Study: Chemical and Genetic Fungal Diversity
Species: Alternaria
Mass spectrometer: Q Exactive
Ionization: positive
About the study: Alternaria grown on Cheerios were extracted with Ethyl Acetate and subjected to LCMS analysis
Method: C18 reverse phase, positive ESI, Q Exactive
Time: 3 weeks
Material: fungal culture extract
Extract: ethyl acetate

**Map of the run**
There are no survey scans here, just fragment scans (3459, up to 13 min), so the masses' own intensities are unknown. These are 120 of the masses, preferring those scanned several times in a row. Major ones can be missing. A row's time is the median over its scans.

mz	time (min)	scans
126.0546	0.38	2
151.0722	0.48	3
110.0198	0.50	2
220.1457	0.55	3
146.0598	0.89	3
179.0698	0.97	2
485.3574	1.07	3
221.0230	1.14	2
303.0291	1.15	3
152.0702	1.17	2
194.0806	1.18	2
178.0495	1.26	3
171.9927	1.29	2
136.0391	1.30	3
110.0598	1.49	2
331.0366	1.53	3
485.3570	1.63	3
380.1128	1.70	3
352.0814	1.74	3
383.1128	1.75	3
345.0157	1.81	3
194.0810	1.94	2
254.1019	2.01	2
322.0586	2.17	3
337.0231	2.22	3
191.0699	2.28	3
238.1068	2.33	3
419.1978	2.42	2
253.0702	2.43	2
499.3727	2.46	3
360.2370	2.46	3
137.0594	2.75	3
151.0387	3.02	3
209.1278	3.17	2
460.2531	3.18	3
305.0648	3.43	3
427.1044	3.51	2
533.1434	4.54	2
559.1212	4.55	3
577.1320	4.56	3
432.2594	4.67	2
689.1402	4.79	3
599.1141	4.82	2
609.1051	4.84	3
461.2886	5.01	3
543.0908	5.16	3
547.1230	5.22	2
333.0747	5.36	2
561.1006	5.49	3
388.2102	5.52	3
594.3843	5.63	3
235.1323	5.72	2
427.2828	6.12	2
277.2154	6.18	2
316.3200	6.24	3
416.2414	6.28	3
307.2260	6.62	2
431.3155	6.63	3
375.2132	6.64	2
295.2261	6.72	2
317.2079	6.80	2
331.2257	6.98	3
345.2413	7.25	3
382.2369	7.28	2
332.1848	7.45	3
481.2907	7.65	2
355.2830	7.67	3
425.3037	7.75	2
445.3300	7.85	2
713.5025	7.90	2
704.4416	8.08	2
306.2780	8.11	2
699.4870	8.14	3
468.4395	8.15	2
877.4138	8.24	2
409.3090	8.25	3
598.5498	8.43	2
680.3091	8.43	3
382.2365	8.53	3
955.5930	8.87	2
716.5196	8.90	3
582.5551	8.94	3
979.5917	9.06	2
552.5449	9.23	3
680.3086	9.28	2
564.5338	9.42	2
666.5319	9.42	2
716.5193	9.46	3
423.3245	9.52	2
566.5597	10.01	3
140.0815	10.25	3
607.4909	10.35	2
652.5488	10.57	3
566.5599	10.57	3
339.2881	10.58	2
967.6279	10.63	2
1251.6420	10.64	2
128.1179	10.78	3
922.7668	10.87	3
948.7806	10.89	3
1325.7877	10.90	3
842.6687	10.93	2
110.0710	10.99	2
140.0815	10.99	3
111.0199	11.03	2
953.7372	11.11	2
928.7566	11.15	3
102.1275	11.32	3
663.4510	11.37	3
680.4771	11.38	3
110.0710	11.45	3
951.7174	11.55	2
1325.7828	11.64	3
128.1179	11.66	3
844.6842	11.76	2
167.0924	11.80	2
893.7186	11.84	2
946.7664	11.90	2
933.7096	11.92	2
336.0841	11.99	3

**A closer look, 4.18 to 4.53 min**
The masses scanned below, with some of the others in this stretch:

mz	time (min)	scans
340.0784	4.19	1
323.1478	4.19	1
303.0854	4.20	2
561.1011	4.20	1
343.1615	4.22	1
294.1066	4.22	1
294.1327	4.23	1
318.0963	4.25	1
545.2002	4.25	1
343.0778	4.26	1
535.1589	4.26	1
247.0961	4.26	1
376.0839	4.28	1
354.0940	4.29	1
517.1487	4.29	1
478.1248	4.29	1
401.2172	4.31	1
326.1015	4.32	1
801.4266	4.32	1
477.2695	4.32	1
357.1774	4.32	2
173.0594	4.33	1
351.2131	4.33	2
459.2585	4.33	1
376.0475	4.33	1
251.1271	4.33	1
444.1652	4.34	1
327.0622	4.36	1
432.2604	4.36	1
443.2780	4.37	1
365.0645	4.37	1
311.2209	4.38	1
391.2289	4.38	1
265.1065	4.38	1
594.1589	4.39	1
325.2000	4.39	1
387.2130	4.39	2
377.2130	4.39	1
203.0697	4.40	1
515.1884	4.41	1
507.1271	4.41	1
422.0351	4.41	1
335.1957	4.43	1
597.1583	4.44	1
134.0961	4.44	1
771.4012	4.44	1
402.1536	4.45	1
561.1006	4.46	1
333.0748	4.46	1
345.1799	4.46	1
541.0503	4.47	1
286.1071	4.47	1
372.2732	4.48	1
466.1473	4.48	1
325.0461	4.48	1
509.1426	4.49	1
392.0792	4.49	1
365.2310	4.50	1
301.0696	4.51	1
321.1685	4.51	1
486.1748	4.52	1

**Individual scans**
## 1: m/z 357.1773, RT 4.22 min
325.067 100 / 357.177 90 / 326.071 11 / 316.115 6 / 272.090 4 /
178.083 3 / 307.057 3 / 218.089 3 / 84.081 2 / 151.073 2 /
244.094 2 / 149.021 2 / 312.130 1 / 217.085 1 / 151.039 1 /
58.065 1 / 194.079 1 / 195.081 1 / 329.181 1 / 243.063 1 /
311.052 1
Composition C18H26N2NaO4+; not identified further. A better scan would help confirm this.

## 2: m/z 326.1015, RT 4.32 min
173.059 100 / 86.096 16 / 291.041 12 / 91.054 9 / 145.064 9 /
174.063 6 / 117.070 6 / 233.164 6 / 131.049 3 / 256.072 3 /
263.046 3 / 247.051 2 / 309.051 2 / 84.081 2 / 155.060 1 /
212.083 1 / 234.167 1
Composition C18H16NO5+; not identified further. Class: Benzene and substituted derivatives.
Peak formulas, by exact mass:
- 173.059 C11H9O2+
- 145.064 C10H9O+
- 117.070 C9H9+
- 91.054 C7H7+

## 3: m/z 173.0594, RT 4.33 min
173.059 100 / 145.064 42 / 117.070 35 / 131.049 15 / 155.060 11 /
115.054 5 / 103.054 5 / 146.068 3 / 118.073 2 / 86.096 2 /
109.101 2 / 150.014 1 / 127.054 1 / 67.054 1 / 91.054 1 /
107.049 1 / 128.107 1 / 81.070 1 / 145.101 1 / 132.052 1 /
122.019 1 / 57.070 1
Composition C11H9O2+; not identified further.
Peak formulas, by exact mass:
- 173.059 C11H9O2+ (precursor)
- 145.064 C10H9O+ (CO lost)
- 131.049 C9H7O+ (C2H2O lost)
- 117.070 C9H9+ (C2O2 lost)
- 115.054 C9H7+ (C2H2O2 lost)
- 103.054 C8H7+ (C3H2O2 lost)
Structure candidates for C11H8O2 [M+H]+, most likely first:
- Menadione, CC1=CC(=O)c2ccccc2C1=O (0.26)
- 8-methylnaphthalene-1,2-dione, Cc1cccc2c1C(=O)C(=O)C=C2 (0.05)
- 6-methylnaphthalene-1,2-dione, Cc1ccc2c(c1)C=CC(=O)C2=O (0.03)
- none of these (0.66)

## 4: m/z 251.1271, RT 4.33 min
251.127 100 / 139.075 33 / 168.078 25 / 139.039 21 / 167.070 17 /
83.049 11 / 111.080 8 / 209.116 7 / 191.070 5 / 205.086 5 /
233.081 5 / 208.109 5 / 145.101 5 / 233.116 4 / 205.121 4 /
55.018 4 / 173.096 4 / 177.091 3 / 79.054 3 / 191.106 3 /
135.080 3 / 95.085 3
Ion C14H19O4+, likely [M+H]+ of C14H18O4; structure open.
Peak formulas, by exact mass:
- 251.127 C14H19O4+ (precursor)
- 233.116 C14H17O3+ (H2O lost)
- 209.116 C12H17O3+ (C2H2O lost)
- 208.109 C12H16O3+•
- 205.121 C13H17O2+ (CH2O2 lost)
- 205.086 C12H13O3+ (C2H6O lost)
- 191.106 C12H15O2+ (C2H4O2 lost)
- 191.070 C11H11O3+ (C3H8O lost)
- 177.091 C11H13O2+ (C3H6O2 lost)
- 173.096 C12H13O+ (C2H6O3 lost)
- 168.078 C9H12O3+•
- 167.070 C9H11O3+ (C5H8O lost)
- 145.101 C11H13+
- 139.075 C8H11O2+
- 139.039 C7H7O3+
- 135.080 C9H11O+
- 111.080 C7H11O+
- 95.085 C7H11+
- 83.049 C5H7O+
- 79.054 C6H7+
- 55.018 C3H3O+

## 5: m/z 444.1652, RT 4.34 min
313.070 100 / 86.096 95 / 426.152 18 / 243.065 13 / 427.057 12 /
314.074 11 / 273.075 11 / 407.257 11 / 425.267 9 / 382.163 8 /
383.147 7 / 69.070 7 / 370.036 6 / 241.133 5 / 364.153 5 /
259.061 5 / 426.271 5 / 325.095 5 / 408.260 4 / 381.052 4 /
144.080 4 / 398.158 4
Ion C23H26NO8+, likely [M+H]+ of C23H25NO8; structure open.
Peak formulas, by exact mass:
- 426.152 C23H24NO7+ (H2O lost)
- 383.147 C22H23O6+ (CH3NO2 lost)
- 382.163 C22H24NO5+ (CH2O3 lost)
- 364.153 C22H22NO4+ (CH4O4 lost)
- 313.070 C17H13O6+
- 273.075 C15H13O5+
- 243.065 C14H11O4+
- 144.080 C10H10N+
- 86.096 C5H12N+
- 69.070 C5H9+

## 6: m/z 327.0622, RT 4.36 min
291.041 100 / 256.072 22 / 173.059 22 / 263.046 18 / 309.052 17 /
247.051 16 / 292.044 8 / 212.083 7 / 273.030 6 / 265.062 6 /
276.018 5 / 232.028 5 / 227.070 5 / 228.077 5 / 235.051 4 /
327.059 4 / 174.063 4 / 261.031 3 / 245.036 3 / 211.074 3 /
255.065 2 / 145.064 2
Ion C15H16ClO6+, likely [M+H]+ of C15H15ClO6; structure open.
Peak formulas, by exact mass:
- 327.059 C15H16ClO6+ (precursor)
- 309.052 C15H14ClO5+ (H2O lost)
- 291.041 C15H12ClO4+ (2 H2O lost)
- 273.030 C15H10ClO3+ (3 H2O lost)
- 265.062 C14H14ClO3+ (CH2O3 lost)
- 263.046 C14H12ClO3+ (CH2O2 + H2O lost)
- 256.072 C15H12O4+•
- 247.051 C14H12ClO2+ (CH4O4 lost)
- 235.051 C13H12ClO2+ (C2H4O4 lost)
- 227.070 C14H11O3+
- 173.059 C11H9O2+

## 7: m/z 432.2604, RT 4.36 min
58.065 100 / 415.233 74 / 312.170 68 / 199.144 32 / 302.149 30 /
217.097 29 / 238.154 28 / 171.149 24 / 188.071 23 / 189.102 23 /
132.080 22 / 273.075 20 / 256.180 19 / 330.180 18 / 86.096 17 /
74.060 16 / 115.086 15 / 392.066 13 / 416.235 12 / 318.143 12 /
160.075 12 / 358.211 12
[M+NH4]+ of C22H30N4O4: Tentoxin, CC(C)CC1NC(=O)C(C)N(C)C(=O)CNC(=O)C(=Cc2ccccc2)N(C)C1=O, or an isomer much like it. Class: Carboxylic acids and derivatives.
Peak formulas, by exact mass:
- 415.233 C22H31N4O4+ (NH3 lost)
- 358.211 C20H28N3O3+ (C2H6N2O lost)
- 330.180 C18H24N3O3+
- 318.143 C16H20N3O4+
- 312.170 C18H22N3O2+
- 302.149 C16H20N3O3+
- 256.180 C16H22N3+
- 238.154 C12H20N3O2+
- 217.097 C12H13N2O2+
- 199.144 C10H19N2O2+
- 189.102 C11H13N2O+
- 188.071 C11H10NO2+
- 171.149 C9H19N2O+
- 160.075 C10H10NO+
- 132.080 C9H10N+
- 115.086 C5H11N2O+
- 86.096 C5H12N+
- 74.060 C3H8NO+
- 58.065 C3H8N+
Structure candidates for C22H30N4O4 [M+NH4]+, most likely first:
- Tentoxin, CC(C)CC1NC(=O)C(C)N(C)C(=O)CNC(=O)C(=Cc2ccccc2)N(C)C1=O (0.48)
- CC(C)CC1NC(=O)C(=Cc2ccccc2)N(C)C(=O)CNC(=O)C(C)N(C)C1=O (0.03)
- none of these (0.49)

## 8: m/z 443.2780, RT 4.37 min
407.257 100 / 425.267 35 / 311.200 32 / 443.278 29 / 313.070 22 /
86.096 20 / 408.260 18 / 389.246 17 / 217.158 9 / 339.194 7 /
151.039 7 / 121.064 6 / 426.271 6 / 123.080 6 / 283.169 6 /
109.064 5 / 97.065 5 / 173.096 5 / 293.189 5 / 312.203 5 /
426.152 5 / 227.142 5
The ion is best explained as C27H39O5+.
Peak formulas, by exact mass:
- 443.278 C27H39O5+ (precursor)
- 425.267 C27H37O4+ (H2O lost)
- 407.257 C27H35O3+ (2 H2O lost)
- 389.246 C27H33O2+ (3 H2O lost)
- 339.194 C22H27O3+
- 311.200 C21H27O2+
- 293.189 C21H25O+
- 283.169 C19H23O2+
- 227.142 C16H19O+
- 217.158 C15H21O+
- 173.096 C12H13O+
- 151.039 C8H7O3+
- 123.080 C8H11O+
- 121.064 C8H9O+
- 109.064 C7H9O+
- 97.065 C6H9O+

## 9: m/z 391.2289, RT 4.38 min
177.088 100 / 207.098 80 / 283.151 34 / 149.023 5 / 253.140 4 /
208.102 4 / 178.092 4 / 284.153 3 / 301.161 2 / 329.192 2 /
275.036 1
Level 2: Hexa(methoxymethyl)melamine | C15H30N6O6 | [M+H]+ | COCN(COC)c1nc(N(COC)COC)nc(N(COC)COC)n1. Compound class: Organonitrogen compounds.
Peak formulas, by exact mass:
- 329.192 C13H25N6O4+ (C2H6O2 lost)
- 301.161 C11H21N6O4+ (C4H10O2 lost)
- 207.098 C8H11N6O+
- 177.088 C7H9N6+

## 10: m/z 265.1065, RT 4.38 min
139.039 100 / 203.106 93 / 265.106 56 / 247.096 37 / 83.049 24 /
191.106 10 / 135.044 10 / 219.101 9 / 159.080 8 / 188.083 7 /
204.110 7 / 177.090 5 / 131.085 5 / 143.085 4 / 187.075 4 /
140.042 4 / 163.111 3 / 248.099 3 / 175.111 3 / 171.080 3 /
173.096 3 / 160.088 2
Composition C14H17O5+; not identified further.
Peak formulas, by exact mass:
- 265.106 C14H17O5+ (precursor)
- 247.096 C14H15O4+ (H2O lost)
- 219.101 C13H15O3+ (CH2O2 lost)
- 203.106 C13H15O2+ (CH2O3 lost)
- 191.106 C12H15O2+ (C2H2O3 lost)
- 177.090 C11H13O2+ (C3H4O3 lost)
- 159.080 C11H11O+
- 139.039 C7H7O3+
- 135.044 C8H7O2+
- 131.085 C10H11+
- 83.049 C5H7O+

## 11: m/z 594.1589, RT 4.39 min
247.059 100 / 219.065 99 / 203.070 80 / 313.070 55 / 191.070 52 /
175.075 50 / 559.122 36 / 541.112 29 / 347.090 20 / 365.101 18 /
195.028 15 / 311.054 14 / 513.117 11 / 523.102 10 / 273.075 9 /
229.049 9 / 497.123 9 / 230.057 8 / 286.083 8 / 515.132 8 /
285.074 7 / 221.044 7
Ion C30H28NO12+, likely [M+NH4]+ of C30H24O12; structure open.
Peak formulas, by exact mass:
- 559.122 C30H23O11+ (H2O + NH3 lost)
- 541.112 C30H21O10+ (2 H2O + NH3 lost)
- 523.102 C30H19O9+
- 515.132 C29H23O9+ (CH5NO3 lost)
- 513.117 C29H21O9+
- 497.123 C29H21O8+
- 365.101 C21H17O6+
- 347.090 C21H15O5+
- 313.070 C17H13O6+
- 311.054 C17H11O6+
- 285.074 C16H13O5+
- 273.075 C15H13O5+
- 247.059 C13H11O5+
- 229.049 C13H9O4+
- 221.044 C11H9O5+
- 219.065 C12H11O4+
- 203.070 C12H11O3+
- 195.028 C9H7O5+
- 191.070 C11H11O3+
- 175.075 C11H11O2+

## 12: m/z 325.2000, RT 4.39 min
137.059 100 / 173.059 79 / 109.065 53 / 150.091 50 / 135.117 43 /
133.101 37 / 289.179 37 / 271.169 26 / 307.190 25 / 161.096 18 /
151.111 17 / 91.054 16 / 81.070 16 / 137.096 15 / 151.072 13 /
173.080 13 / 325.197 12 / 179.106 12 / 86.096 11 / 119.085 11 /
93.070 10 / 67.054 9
The ion is best explained as C18H29O5+.
Peak formulas, by exact mass:
- 325.197 C18H29O5+ (precursor)
- 307.190 C18H27O4+ (H2O lost)
- 289.179 C18H25O3+ (2 H2O lost)
- 271.169 C18H23O2+ (3 H2O lost)
- 179.106 C11H15O2+
- 173.080 C8H13O4+
- 173.059 C11H9O2+
- 161.096 C11H13O+
- 151.111 C10H15O+
- 137.096 C9H13O+
- 137.059 C8H9O2+
- 135.117 C10H15+
- 133.101 C10H13+
- 119.085 C9H11+
- 109.065 C7H9O+
- 93.070 C7H9+
- 91.054 C7H7+
- 81.070 C6H9+
- 67.054 C5H7+

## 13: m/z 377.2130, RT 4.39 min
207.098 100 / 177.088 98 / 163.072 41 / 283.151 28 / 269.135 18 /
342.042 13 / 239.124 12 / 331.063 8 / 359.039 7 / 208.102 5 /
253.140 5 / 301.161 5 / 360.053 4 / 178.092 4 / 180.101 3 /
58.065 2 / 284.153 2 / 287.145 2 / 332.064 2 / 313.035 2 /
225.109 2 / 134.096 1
C14H28N6O6, [M+H]+, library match (level 2). SMILES COCN(CO)c1nc(N(COC)COC)nc(N(COC)COC)n1.
Peak formulas, by exact mass:
- 301.161 C11H21N6O4+ (C3H8O2 lost)
- 287.145 C10H19N6O4+ (C4H10O2 lost)
- 283.151 C11H19N6O3+
- 207.098 C8H11N6O+
- 177.088 C7H9N6+
- 163.072 C6H7N6+

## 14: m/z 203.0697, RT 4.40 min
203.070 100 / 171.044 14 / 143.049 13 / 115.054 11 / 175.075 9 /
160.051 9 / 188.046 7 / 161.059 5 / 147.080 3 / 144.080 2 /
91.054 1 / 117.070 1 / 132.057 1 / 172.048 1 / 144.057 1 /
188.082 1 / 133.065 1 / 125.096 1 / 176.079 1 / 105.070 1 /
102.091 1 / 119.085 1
Composition C12H11O3+; not identified further.
Peak formulas, by exact mass:
- 203.070 C12H11O3+ (precursor)
- 188.046 C11H8O3+•
- 175.075 C11H11O2+ (CO lost)
- 171.044 C11H7O2+ (CH4O lost)
- 161.059 C10H9O2+ (C2H2O lost)
- 160.051 C10H8O2+•
- 147.080 C10H11O+ (C2O2 lost)
- 143.049 C10H7O+ (C2H4O2 lost)
- 133.065 C9H9O+ (C3H2O2 lost)
- 119.085 C9H11+ (C3O3 lost)
- 117.070 C9H9+ (C3H2O3 lost)
- 115.054 C9H7+ (C3H4O3 lost)
- 105.070 C8H9+ (C4H2O3 lost)
- 91.054 C7H7+

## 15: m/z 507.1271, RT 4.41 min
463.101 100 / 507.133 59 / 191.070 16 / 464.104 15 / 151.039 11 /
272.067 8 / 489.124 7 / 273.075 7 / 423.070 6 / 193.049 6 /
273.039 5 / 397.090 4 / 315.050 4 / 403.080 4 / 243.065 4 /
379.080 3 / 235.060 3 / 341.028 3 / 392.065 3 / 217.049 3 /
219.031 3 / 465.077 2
Formula candidates: C27H23O10+ 0.79. Assuming C27H23O10+: assigned product ions: 463.101 C25H19O9+, 423.070 C22H15O9+, 397.090 C21H17O8+, 315.050 C16H11O7+, 273.075 C15H13O5+, 273.039 C14H9O6+, 193.049 C10H9O4+, 191.070 C11H11O3+, 151.039 C8H7O3+.

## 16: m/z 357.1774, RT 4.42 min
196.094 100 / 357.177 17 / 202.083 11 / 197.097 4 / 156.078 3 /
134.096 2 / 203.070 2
Ion C18H26N2NaO4+, likely [M+Na]+ of C18H26N2O4; structure open. Class: Carboxylic acids and derivatives.
Peak formulas, by exact mass:
- 357.177 C18H26N2NaO4+ (precursor)
- 202.083 C10H13NNaO2+
- 196.094 C8H15NNaO3+
Structure candidates for C18H26N2O4 [M+Na]+, most likely first:
- Simplicilliumtide H, CCC(C)C(NC(C)=O)C(=O)N(C)C(Cc1ccccc1)C(=O)O (0.28)
- CC(=O)NC(CC(C)C)C(=O)N(C)C(Cc1ccccc1)C(=O)O (in silico) (0.10)
- CC(NC(=O)C(C)(C)C)C(=O)N(C)C(Cc1ccccc1)C(=O)O (0.06)
- none of these (0.56)

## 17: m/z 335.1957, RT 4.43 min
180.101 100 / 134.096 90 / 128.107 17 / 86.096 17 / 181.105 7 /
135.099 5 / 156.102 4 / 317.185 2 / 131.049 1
Ion C18H27N2O4+, likely [M+H]+ of C18H26N2O4; structure open. Class: Carboxylic acids and derivatives.
Peak formulas, by exact mass:
- 180.101 C10H14NO2+
- 156.102 C8H14NO2+
- 134.096 C9H12N+
- 128.107 C7H14NO+
- 86.096 C5H12N+
Structure candidates for C18H26N2O4 [M+H]+, most likely first:
- Simplicilliumtide H, CCC(C)C(NC(C)=O)C(=O)N(C)C(Cc1ccccc1)C(=O)O (0.24)
- CC(=O)NC(CC(C)C)C(=O)N(C)C(Cc1ccccc1)C(=O)O (in silico) (0.06)
- none of these (0.70)

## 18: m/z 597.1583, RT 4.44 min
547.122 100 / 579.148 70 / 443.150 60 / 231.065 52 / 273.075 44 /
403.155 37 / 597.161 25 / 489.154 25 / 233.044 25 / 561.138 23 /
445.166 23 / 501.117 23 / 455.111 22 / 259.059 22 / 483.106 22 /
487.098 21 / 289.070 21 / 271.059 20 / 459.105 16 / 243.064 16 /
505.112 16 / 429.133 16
Ion C30H29O13+, likely [M+H]+ of C30H28O13; structure open.
Peak formulas, by exact mass:
- 597.161 C30H29O13+ (precursor)
- 579.148 C30H27O12+ (H2O lost)
- 561.138 C30H25O11+ (2 H2O lost)
- 547.122 C29H23O11+
- 505.112 C27H21O10+ (C3H8O3 lost)
- 501.117 C28H21O9+
- 489.154 C28H25O8+
- 483.106 C28H19O8+
- 459.105 C26H19O8+
- 455.111 C27H19O7+
- 429.133 C26H21O6+
- 289.070 C15H13O6+
- 273.075 C15H13O5+
- 271.059 C15H11O5+
- 259.059 C14H11O5+
- 243.064 C14H11O4+
- 233.044 C12H9O5+
- 231.065 C13H11O4+

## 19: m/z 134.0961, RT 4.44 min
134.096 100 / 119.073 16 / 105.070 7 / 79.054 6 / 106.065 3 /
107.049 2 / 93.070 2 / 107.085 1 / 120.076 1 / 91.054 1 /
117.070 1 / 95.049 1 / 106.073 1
Composition C9H12N+; not identified further. May be an in-source fragment.
Peak formulas, by exact mass:
- 134.096 C9H12N+ (precursor)
- 119.073 C8H9N+•
- 117.070 C9H9+ (NH3 lost)
- 107.085 C8H11+ (HCN lost)
- 106.065 C7H8N+ (C2H4 lost)
- 105.070 C8H9+ (CH3N lost)
- 93.070 C7H9+ (C2H3N lost)
- 91.054 C7H7+ (C2H5N lost)
- 79.054 C6H7+ (C3H5N lost)

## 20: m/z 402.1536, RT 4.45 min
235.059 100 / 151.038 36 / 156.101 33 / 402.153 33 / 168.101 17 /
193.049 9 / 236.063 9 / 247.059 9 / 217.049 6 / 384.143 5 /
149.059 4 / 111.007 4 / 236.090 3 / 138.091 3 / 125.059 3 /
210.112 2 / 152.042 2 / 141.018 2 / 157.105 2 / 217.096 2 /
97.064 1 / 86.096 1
Ion C21H24NO7+, likely [M+H]+ of C21H23NO7; structure open.
Peak formulas, by exact mass:
- 402.153 C21H24NO7+ (precursor)
- 384.143 C21H22NO6+ (H2O lost)
- 247.059 C13H11O5+
- 235.059 C12H11O5+
- 217.049 C12H9O4+
- 193.049 C10H9O4+
- 168.101 C9H14NO2+
- 156.101 C8H14NO2+
- 151.038 C8H7O3+

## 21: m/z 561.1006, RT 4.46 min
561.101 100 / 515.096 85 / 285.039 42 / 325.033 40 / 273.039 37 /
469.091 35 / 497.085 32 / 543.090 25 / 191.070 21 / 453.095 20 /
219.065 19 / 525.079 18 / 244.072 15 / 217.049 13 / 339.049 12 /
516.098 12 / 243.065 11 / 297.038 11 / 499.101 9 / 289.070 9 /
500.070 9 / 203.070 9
Composition C29H21O12+; not identified further.
Peak formulas, by exact mass:
- 561.101 C29H21O12+ (precursor)
- 543.090 C29H19O11+ (H2O lost)
- 525.079 C29H17O10+ (2 H2O lost)
- 515.096 C28H19O10+ (CH2O2 lost)
- 499.101 C28H19O9+ (CH2O3 lost)
- 497.085 C28H17O9+ (CH2O2 + H2O lost)
- 469.091 C27H17O8+ (C2H4O4 lost)
- 453.095 C27H17O7+
- 339.049 C18H11O7+
- 325.033 C17H9O7+
- 297.038 C16H9O6+
- 289.070 C15H13O6+
- 285.039 C15H9O6+
- 273.039 C14H9O6+
- 244.072 C14H12O4+•
- 243.065 C14H11O4+
- 219.065 C12H11O4+
- 217.049 C12H9O4+
- 203.070 C12H11O3+
- 191.070 C11H11O3+

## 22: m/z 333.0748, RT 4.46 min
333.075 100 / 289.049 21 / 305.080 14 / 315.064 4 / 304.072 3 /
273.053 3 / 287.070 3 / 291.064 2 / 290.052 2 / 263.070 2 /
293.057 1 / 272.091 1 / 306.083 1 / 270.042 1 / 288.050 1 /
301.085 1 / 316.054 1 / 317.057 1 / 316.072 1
Composition C20H13O5+; not identified further.
Peak formulas, by exact mass:
- 333.075 C20H13O5+ (precursor)
- 315.064 C20H11O4+ (H2O lost)
- 305.080 C19H13O4+ (CO lost)
- 304.072 C19H12O4+•
- 291.064 C18H11O4+ (C2H2O lost)
- 287.070 C19H11O3+ (CH2O2 lost)
- 263.070 C17H11O3+ (C3H2O2 lost)

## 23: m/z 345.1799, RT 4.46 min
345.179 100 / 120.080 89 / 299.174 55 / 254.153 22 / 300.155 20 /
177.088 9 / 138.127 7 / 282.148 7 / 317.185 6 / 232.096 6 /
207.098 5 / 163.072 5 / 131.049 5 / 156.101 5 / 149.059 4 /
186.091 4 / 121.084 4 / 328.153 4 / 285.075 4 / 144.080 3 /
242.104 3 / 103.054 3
Ion C19H25N2O4+, likely [M+H]+ of C19H24N2O4; structure open. Class: Carboxylic acids and derivatives.
Peak formulas, by exact mass:
- 345.179 C19H25N2O4+ (precursor)
- 328.153 C19H22NO4+ (NH3 lost)
- 317.185 C18H25N2O3+ (CO lost)
- 299.174 C18H23N2O2+ (CH2O2 lost)
- 282.148 C18H20NO2+ (CH5NO2 lost)
- 254.153 C17H20NO+ (C2H5NO3 lost)
- 232.096 C13H14NO3+
- 186.091 C12H12NO+
- 156.101 C8H14NO2+
- 149.059 C9H9O2+
- 138.127 C9H16N+
- 131.049 C9H7O+
- 120.080 C8H10N+

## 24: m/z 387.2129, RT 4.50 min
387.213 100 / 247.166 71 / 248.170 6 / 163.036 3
Ion C21H32NaO5+, likely [M+Na]+ of C21H32O5; structure open.
Peak formulas, by exact mass:
- 387.213 C21H32NaO5+ (precursor)
- 247.166 C14H24NaO2+
Structure candidates for C21H32O5 [M+Na]+, most likely first:
- Talarolutin B, CC1CC(=O)C2=C(O1)OC1(C)CCC3C(C)(C)C(O)CC(O)C3(C)C1C2 (0.22)
- Tricycloalternarene 6a, CC(CCC(O)C(C)(C)O)C1=CCC2(C)OC3=C(CC12)C(=O)CCC3O (0.11)
- Tricycloalternarene E, CC(CO)CCCC(C)C1=CCC2(C)OC3=C(CC12O)C(=O)C(O)CC3 (0.11)
- Tricycloalternarene 6b, CC(CCC(O)C(C)(C)O)C1=CCC2(C)OC3=C(CC12)C(=O)C(O)CC3 (0.08)
- none of these (0.48)

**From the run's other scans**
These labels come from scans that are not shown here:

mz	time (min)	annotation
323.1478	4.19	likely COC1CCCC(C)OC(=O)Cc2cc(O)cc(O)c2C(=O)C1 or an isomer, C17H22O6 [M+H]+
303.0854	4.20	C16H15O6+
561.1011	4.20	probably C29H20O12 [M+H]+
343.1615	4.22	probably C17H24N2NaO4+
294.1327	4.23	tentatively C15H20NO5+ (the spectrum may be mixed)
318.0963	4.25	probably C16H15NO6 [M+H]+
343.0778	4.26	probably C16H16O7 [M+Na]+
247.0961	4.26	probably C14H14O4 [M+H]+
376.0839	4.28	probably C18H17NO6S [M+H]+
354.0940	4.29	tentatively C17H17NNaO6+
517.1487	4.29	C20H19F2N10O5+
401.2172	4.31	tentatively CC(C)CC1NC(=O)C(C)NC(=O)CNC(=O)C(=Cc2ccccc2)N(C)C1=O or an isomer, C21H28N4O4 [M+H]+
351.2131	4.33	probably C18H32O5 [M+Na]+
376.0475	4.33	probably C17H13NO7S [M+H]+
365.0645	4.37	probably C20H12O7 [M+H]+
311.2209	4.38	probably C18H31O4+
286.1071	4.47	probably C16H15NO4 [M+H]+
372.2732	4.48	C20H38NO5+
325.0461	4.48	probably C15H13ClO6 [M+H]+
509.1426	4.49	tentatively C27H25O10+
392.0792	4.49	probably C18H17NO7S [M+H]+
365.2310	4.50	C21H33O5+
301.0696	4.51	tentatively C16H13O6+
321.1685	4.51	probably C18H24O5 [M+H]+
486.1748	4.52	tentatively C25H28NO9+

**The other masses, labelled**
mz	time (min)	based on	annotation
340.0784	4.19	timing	probably [M+Na]+ of the molecule that gives 318.0963 (C16H15NO6)
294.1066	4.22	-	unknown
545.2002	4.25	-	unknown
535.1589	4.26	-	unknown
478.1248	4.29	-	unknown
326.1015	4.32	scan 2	C18H16NO5+
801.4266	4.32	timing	probably [2M+H]+ of the molecule that gives 401.2172 (C21H28N4O4)
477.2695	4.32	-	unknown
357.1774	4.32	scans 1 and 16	probably C18H26N2O4 [M+Na]+
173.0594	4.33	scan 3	C11H9O2+
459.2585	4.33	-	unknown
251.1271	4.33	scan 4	probably C14H18O4 [M+H]+
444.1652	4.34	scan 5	probably C23H25NO8 [M+H]+
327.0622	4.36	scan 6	probably C15H15ClO6 [M+H]+
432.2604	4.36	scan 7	Tentoxin or an isomer, C22H30N4O4 [M+NH4]+
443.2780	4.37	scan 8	C27H39O5+
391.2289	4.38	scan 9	putatively Hexa(methoxymethyl)melamine, C15H30N6O6 [M+H]+, usually a lab contaminant
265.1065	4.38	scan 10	C14H17O5+
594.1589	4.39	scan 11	probably C30H24O12 [M+NH4]+
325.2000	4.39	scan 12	C18H29O5+
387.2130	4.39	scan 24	probably C21H32O5 [M+Na]+
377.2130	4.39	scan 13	putatively COCN(CO)c1nc(N(COC)COC)nc(N(COC)COC)n1, C14H28N6O6 [M+H]+, usually a lab contaminant
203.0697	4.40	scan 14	C12H11O3+
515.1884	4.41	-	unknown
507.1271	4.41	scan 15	unknown
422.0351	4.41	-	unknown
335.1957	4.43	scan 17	probably C18H26N2O4 [M+H]+
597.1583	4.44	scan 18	probably C30H28O13 [M+H]+
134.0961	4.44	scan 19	C9H12N+
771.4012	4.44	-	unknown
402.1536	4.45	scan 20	probably C21H23NO7 [M+H]+
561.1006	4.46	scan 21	C29H21O12+
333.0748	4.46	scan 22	C20H13O5+
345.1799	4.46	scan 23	probably C19H24N2O4 [M+H]+
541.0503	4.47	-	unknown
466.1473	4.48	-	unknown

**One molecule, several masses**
- At 4.25 min, 2 masses probably come from one molecule, C16H15NO6: 318.0963 [M+H]+ and 340.0784 [M+Na]+.
- At 4.31 min, 2 masses probably come from one molecule, tentatively CC(C)CC1NC(=O)C(C)NC(=O)CNC(=O)C(=Cc2ccccc2)N(C)C1=O or an isomer (C21H28N4O4): 401.2172 [M+H]+ and 801.4266 [2M+H]+.